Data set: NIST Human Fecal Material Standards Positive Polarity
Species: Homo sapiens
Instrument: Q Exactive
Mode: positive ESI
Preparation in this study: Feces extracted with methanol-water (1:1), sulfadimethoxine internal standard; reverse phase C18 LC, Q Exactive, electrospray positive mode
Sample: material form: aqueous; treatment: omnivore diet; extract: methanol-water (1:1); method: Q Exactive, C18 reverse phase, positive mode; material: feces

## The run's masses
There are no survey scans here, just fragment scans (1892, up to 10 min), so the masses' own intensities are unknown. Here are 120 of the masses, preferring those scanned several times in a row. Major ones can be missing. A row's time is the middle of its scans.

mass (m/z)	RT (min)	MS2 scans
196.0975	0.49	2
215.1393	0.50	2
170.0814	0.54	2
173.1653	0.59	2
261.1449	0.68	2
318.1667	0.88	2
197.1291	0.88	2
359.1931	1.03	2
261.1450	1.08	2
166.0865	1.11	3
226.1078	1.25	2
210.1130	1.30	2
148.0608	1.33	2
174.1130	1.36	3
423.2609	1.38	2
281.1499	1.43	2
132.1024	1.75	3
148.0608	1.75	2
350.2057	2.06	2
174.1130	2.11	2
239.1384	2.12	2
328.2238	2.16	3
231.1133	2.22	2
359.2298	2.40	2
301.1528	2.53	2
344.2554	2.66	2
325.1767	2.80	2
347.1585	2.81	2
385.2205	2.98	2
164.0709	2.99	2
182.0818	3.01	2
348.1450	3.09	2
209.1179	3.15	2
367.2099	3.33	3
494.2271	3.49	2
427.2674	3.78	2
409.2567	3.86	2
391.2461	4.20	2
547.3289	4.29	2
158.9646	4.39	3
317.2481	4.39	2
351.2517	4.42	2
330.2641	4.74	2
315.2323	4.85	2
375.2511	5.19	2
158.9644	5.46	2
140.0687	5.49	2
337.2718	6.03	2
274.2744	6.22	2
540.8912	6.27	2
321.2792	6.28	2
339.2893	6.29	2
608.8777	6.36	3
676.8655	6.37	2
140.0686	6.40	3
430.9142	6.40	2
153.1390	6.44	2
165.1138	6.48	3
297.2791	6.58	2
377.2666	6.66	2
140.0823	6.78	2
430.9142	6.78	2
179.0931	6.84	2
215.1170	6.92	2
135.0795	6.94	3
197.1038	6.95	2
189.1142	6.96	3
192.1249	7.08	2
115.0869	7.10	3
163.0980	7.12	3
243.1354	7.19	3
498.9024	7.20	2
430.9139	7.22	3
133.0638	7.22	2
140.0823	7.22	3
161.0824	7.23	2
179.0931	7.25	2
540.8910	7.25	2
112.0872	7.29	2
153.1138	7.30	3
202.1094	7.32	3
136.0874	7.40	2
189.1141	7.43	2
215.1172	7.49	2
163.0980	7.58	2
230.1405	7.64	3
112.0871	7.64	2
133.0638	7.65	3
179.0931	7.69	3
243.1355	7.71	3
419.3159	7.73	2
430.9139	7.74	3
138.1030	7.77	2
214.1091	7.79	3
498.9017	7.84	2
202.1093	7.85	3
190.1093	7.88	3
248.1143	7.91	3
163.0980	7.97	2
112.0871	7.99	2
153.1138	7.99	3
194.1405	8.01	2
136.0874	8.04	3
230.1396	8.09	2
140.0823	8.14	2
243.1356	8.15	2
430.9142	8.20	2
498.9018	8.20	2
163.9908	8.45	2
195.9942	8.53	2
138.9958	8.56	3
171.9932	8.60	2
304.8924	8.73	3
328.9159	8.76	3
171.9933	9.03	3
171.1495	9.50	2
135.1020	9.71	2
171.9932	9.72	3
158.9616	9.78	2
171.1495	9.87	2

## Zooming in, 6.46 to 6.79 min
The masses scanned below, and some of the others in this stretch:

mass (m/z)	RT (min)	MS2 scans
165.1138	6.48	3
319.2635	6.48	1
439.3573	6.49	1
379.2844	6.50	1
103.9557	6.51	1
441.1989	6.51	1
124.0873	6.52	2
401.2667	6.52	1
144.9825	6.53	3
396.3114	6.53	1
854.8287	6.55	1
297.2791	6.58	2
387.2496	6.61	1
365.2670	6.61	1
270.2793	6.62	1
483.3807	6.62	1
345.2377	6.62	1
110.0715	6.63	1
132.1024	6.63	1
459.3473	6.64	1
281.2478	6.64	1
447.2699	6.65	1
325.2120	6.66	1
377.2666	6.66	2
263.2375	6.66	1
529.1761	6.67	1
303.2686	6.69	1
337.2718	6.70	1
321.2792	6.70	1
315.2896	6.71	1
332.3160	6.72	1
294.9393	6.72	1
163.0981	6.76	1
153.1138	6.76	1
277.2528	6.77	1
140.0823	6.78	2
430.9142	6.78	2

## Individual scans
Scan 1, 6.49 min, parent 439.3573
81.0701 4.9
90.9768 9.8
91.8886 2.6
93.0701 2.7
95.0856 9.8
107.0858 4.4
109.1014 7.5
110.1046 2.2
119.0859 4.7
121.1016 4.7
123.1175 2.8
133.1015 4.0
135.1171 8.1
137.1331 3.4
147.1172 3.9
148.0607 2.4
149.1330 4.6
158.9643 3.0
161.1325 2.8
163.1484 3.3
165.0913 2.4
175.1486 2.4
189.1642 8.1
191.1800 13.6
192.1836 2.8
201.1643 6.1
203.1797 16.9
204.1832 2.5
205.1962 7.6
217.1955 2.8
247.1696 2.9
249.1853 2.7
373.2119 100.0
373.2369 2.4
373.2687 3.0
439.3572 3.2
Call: Ion formula C30H47O2+; adduct and structure open. Some main peaks are unassigned, so the spectrum may be mixed.

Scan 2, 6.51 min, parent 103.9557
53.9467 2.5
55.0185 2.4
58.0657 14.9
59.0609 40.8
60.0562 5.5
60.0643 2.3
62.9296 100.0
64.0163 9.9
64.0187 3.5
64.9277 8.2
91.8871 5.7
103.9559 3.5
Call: No annotation.

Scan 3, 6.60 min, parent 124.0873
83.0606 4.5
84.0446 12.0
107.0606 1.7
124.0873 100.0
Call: Ion formula C6H10N3+; adduct and structure open.

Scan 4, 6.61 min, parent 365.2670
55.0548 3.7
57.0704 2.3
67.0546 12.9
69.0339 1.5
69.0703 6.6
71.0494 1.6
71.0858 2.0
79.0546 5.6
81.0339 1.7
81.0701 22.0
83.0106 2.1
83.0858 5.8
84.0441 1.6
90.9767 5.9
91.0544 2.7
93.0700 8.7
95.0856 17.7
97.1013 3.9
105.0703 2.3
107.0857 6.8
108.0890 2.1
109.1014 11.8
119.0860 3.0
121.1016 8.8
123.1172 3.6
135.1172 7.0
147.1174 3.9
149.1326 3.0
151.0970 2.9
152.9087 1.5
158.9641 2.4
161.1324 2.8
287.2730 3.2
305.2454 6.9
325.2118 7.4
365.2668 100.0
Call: Likely formula C20H38O4 ([M+Na]+, ion C20H38NaO4+). (p = 0.89). Likely class: Fatty Acyls.
Peak formulas, by exact mass: 365.2668: precursor | 305.2454: C18H34NaO2+ loss of C2H4O2 | 161.1324: C12H17+ | 151.0970: C6H15O4+ | 149.1326: C11H17+ | 147.1174: C11H15+ | 135.1172: C10H15+ | 123.1172: C9H15+ | 121.1016: C9H13+ | 119.0860: C9H11+ | 109.1014: C8H13+ | 107.0857: C8H11+ | 105.0703: C8H9+ | 97.1013: C7H13+ | 95.0856: C7H11+ | 93.0700: C7H9+ | 91.0544: C7H7+ | 83.0858: C6H11+ | 83.0106: C2H4NaO2+ | 81.0701: C6H9+ | 81.0339: C5H5O+ | 79.0546: C6H7+ | 71.0858: C5H11+ | 71.0494: C4H7O+ | 69.0703: C5H9+ | 69.0339: C4H5O+ | 67.0546: C5H7+ | 57.0704: C4H9+ | 55.0548: C4H7+
Structure candidates for C20H38O4 [M+Na]+, most likely first: 12-acetyloxyoctadecanoic acid, CCCCCCC(CCCCCCCCCCC(=O)O)OC(C)=O 14% | 9-acetyloxyoctadecanoic acid, CCCCCCCCCC(CCCCCCCC(=O)O)OC(C)=O 8% | 8-acetyloxyoctadecanoic acid, CCCCCCCCCCC(CCCCCCC(=O)O)OC(C)=O 5% | 10-acetyloxyoctadecanoic acid, CCCCCCCCC(CCCCCCCCC(=O)O)OC(C)=O 5% | something else 68%

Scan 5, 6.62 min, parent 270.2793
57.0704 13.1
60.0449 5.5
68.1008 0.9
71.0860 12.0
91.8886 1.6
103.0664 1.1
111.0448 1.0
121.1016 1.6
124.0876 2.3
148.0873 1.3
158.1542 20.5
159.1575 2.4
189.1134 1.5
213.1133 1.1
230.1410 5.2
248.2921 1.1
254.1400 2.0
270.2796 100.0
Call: Likely formula C17H35NO ([M+H]+, ion C17H36NO+). This scan alone may not settle the call. (p = 0.87).
Peak formulas, by exact mass: 270.2796: precursor | 158.1542: C9H20NO+ | 121.1016: C9H13+ | 71.0860: C5H11+ | 60.0449: C2H6NO+ | 57.0704: C4H9+
Structure candidates for C17H35NO [M+H]+, most likely first: N-octylnonanamide, CCCCCCCCNC(=O)CCCCCCCC 9% | N,N-bis(2-ethylhexyl)formamide, CCCCC(CC)CN(C=O)CC(CC)CCCC 4% | 7-methyl-N-octyloctanamide, CCCCCCCCNC(=O)CCCCCC(C)C 4% | something else 83%

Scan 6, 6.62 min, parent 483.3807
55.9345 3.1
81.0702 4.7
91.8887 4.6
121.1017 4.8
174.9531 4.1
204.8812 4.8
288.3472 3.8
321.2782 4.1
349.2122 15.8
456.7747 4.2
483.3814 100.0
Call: Fragments with one fitting formula: 121.1017 C9H13+, 81.0702 C6H9+.

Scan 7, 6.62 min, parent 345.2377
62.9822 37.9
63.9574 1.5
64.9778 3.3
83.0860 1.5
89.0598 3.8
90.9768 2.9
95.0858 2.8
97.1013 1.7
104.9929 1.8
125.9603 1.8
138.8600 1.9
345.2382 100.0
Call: Fragments with one fitting formula: 95.0858 C7H11+, 89.0598 C4H9O2+.

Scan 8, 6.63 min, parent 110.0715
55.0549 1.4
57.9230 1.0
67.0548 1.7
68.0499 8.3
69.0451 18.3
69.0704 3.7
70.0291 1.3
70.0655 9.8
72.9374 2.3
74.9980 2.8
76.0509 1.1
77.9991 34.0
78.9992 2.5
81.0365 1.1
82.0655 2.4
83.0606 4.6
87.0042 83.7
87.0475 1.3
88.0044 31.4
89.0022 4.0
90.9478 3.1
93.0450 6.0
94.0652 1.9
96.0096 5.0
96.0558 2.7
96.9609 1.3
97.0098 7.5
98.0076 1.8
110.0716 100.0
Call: Ion formula C5H8N3+; adduct and structure open. This scan alone may not settle the call. Some main peaks are unassigned, so the spectrum may be mixed.

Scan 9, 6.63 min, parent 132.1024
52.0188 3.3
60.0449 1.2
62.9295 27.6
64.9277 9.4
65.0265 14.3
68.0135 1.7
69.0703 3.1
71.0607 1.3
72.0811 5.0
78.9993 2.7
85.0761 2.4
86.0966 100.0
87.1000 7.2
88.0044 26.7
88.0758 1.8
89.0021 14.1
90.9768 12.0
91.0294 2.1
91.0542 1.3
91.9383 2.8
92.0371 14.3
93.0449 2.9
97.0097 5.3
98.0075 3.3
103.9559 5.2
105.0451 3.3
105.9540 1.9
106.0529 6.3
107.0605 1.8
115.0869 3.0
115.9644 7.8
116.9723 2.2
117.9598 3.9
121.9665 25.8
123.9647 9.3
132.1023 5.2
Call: [M+H]+ of C6H13NO2; a weak lead is Leucine, CC(C)CC(N)C(=O)O or something close to it.

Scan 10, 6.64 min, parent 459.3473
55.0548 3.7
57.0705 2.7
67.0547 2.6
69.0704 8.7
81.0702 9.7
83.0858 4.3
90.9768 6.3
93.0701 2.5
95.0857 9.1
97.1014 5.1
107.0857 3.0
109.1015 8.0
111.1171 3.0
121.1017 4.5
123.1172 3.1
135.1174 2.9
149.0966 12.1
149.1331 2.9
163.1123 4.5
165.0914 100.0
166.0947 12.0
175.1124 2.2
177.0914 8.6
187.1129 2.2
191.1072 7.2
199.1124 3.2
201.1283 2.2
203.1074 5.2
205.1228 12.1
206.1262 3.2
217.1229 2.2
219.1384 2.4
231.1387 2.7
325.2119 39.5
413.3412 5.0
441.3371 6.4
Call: Likely formula C29H46O4 ([M+H]+, ion C29H47O4+). (p = 0.71). Likely class: Prenol lipids.
Peak formulas, by exact mass: 441.3371: C29H45O3+ loss of H2O | 413.3412: C28H45O2+ loss of CH2O2 | 205.1228: C13H17O2+ | 203.1074: C13H15O2+ | 191.1072: C12H15O2+ | 177.0914: C11H13O2+ | 165.0914: C10H13O2+ | 163.1123: C11H15O+ | 149.0966: C10H13O+ | 121.1017: C9H13+ | 109.1015: C8H13+ | 97.1014: C7H13+ | 95.0857: C7H11+ | 83.0858: C6H11+ | 81.0702: C6H9+ | 69.0704: C5H9+
Structure candidates for C29H46O4 [M+H]+, most likely first: CC(=CCCC(C)CCCC(C)CCCC1(C)CCc2c(C)c(O)c(C)c(C)c2O1)C(=O)O (in silico) 14% | Cc1c(C)c2c(c(C=O)c1O)CCC(C)(C(=O)CCC(C)CCCC(C)CCCC(C)C)O2 10% | something else 76%

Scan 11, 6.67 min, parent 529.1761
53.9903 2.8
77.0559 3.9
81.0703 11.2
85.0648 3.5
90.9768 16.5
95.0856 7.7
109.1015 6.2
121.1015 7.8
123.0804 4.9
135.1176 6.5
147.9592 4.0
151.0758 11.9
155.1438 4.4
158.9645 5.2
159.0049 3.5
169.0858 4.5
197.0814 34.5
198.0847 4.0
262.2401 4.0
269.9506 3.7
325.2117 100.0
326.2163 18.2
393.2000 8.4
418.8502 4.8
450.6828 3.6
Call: Fragments with one fitting formula: 135.1176 C10H15+, 121.1015 C9H13+, 109.1015 C8H13+, 95.0856 C7H11+, 81.0703 C6H9+.

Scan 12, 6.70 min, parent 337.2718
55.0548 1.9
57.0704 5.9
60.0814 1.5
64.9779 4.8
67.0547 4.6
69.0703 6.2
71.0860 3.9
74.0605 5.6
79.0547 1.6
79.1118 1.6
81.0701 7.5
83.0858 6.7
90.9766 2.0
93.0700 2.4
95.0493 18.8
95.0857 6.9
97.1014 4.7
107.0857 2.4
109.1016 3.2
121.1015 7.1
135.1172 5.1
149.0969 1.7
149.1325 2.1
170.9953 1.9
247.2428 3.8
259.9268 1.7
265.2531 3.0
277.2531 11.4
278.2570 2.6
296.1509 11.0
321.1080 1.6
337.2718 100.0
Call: Tentative composition C19H38NaO3+. (p = 0.59).
Peak formulas, by exact mass: 337.2718: precursor | 277.2531: C19H33O+ | 265.2531: C18H33O+ | 247.2428: C18H31+ | 149.1325: C11H17+ | 135.1172: C10H15+ | 121.1015: C9H13+ | 109.1016: C8H13+ | 107.0857: C8H11+ | 97.1014: C7H13+ | 95.0857: C7H11+ | 95.0493: C6H7O+ | 93.0700: C7H9+ | 83.0858: C6H11+ | 81.0701: C6H9+ | 79.0547: C6H7+ | 71.0860: C5H11+ | 69.0703: C5H9+ | 67.0547: C5H7+ | 57.0704: C4H9+ | 55.0548: C4H7+

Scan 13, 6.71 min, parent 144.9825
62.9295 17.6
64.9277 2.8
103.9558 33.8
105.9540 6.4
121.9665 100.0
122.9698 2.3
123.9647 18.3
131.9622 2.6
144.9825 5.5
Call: Likely inorganic or metal-containing ion. (p = 0.80)

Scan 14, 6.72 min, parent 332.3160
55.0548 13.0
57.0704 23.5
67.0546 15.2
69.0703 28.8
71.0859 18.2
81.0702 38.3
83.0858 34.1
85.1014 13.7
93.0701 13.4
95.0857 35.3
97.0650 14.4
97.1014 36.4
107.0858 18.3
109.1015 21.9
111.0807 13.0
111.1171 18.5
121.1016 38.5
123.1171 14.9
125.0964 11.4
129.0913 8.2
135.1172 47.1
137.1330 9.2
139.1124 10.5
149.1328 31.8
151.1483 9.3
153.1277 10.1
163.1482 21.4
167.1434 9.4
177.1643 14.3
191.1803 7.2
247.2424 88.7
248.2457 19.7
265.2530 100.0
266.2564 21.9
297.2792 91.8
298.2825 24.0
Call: Likely formula C19H38O3 ([M+NH4]+, ion C19H42NO3+). (p = 0.96). Likely class: Fatty Acyls.
Peak formulas, by exact mass: 297.2792: C19H37O2+ loss of H2O + NH3 | 265.2530: C18H33O+ | 247.2424: C18H31+ | 177.1643: C13H21+ | 167.1434: C11H19O+ | 163.1482: C12H19+ | 153.1277: C10H17O+ | 151.1483: C11H19+ | 149.1328: C11H17+ | 139.1124: C9H15O+ | 137.1330: C10H17+ | 135.1172: C10H15+ | 129.0913: C7H13O2+ | 125.0964: C8H13O+ | 123.1171: C9H15+ | 121.1016: C9H13+ | 111.1171: C8H15+ | 111.0807: C7H11O+ | 109.1015: C8H13+ | 107.0858: C8H11+ | 97.1014: C7H13+ | 97.0650: C6H9O+ | 95.0857: C7H11+ | 93.0701: C7H9+ | 85.1014: C6H13+ | 83.0858: C6H11+ | 81.0702: C6H9+ | 71.0859: C5H11+ | 69.0703: C5H9+ | 67.0546: C5H7+ | 57.0704: C4H9+ | 55.0548: C4H7+
Structure candidates for C19H38O3 [M+NH4]+, most likely first: Methyl 12-hydroxyoctadecanoate, CCCCCCC(O)CCCCCCCCCCC(=O)OC 14% | methyl 10-hydroxyoctadecanoate, CCCCCCCCC(O)CCCCCCCCC(=O)OC 10% | methyl (9R)-9-hydroxyoctadecanoate, CCCCCCCCCC(O)CCCCCCCC(=O)OC 8% | methyl 11-hydroxyoctadecanoate, CCCCCCCC(O)CCCCCCCCCC(=O)OC 7% | methyl 13-hydroxyoctadecanoate, CCCCCC(O)CCCCCCCCCCCC(=O)OC 3% | something else 58%

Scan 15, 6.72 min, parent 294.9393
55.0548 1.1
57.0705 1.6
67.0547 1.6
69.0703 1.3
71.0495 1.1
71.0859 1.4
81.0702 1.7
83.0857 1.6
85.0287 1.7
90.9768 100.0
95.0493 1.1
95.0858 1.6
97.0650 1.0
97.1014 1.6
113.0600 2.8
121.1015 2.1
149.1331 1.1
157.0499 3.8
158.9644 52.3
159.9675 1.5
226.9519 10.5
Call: Likely salt cluster ion. (p = 0.80)

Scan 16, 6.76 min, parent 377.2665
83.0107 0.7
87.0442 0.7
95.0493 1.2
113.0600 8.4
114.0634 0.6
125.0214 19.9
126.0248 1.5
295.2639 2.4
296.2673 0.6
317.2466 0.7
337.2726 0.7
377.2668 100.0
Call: [M+Na]+ of C21H38O4; a weak lead is Persenone B, CCCCCCCCCCCCCC=CC(=O)CC(O)COC(C)=O or something close to it. (p = 0.55).
Peak formulas, by exact mass: 377.2668: precursor | 295.2639: C19H35O2+ loss of C2H3NaO2 | 125.0214: C4H6NaO3+ | 113.0600: C6H9O2+ | 95.0493: C6H7O+

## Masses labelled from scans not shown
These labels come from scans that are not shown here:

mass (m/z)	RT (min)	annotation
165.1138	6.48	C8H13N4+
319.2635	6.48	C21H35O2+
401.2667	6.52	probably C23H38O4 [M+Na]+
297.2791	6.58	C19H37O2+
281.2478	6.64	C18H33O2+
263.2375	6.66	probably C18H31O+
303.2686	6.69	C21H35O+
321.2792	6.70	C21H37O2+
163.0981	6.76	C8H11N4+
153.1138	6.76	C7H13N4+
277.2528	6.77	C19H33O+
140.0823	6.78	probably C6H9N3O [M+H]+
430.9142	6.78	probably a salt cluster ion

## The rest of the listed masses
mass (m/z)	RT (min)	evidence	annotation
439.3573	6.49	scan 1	probably C30H47O2+ (the spectrum may be mixed)
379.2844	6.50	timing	probably [M+H]+ of the molecule that gives 401.2667 (C23H38O4)
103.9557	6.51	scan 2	no label
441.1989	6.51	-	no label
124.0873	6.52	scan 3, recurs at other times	probably C6H10N3+ (perhaps background, or a peak's tail)
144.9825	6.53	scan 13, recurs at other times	probably an inorganic or metal-containing ion (perhaps background, or a peak's tail)
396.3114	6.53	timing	probably [M+NH4]+ of the molecule that gives 401.2667 (C23H38O4)
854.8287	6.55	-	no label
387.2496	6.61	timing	probably [M+2Na-H]+ of the molecule that gives 365.2670 (C20H38O4)
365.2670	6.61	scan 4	probably C20H38O4 [M+Na]+
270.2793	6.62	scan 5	probably C17H35NO [M+H]+
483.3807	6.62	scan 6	no label
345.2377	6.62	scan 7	no label
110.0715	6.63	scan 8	probably C5H8N3+ (the spectrum may be mixed)
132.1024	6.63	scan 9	tentatively Leucine or an isomer, C6H13NO2 [M+H]+
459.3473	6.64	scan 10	probably C29H46O4 [M+H]+
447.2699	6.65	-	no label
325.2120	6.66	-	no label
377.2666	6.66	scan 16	tentatively Persenone B or an isomer, C21H38O4 [M+Na]+
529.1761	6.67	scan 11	no label
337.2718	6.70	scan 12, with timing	probably [M+Na]+ of the molecule that gives 332.3160 (C19H38O3)
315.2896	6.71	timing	probably [M+H]+ of the molecule that gives 332.3160 (C19H38O3)
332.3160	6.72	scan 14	probably C19H38O3 [M+NH4]+
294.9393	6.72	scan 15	probably a salt cluster ion

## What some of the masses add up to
- At 6.52 min, 3 masses probably come from one molecule, C23H38O4: 401.2667 [M+Na]+, 379.2844 [M+H]+ and 396.3114 [M+NH4]+.
- At 6.61 min, 2 masses probably come from one molecule, C20H38O4: 365.2670 [M+Na]+ and 387.2496 [M+2Na-H]+.
- At 6.72 min, 3 masses probably come from one molecule, C19H38O3: 332.3160 [M+NH4]+, 315.2896 [M+H]+ and 337.2718 [M+Na]+.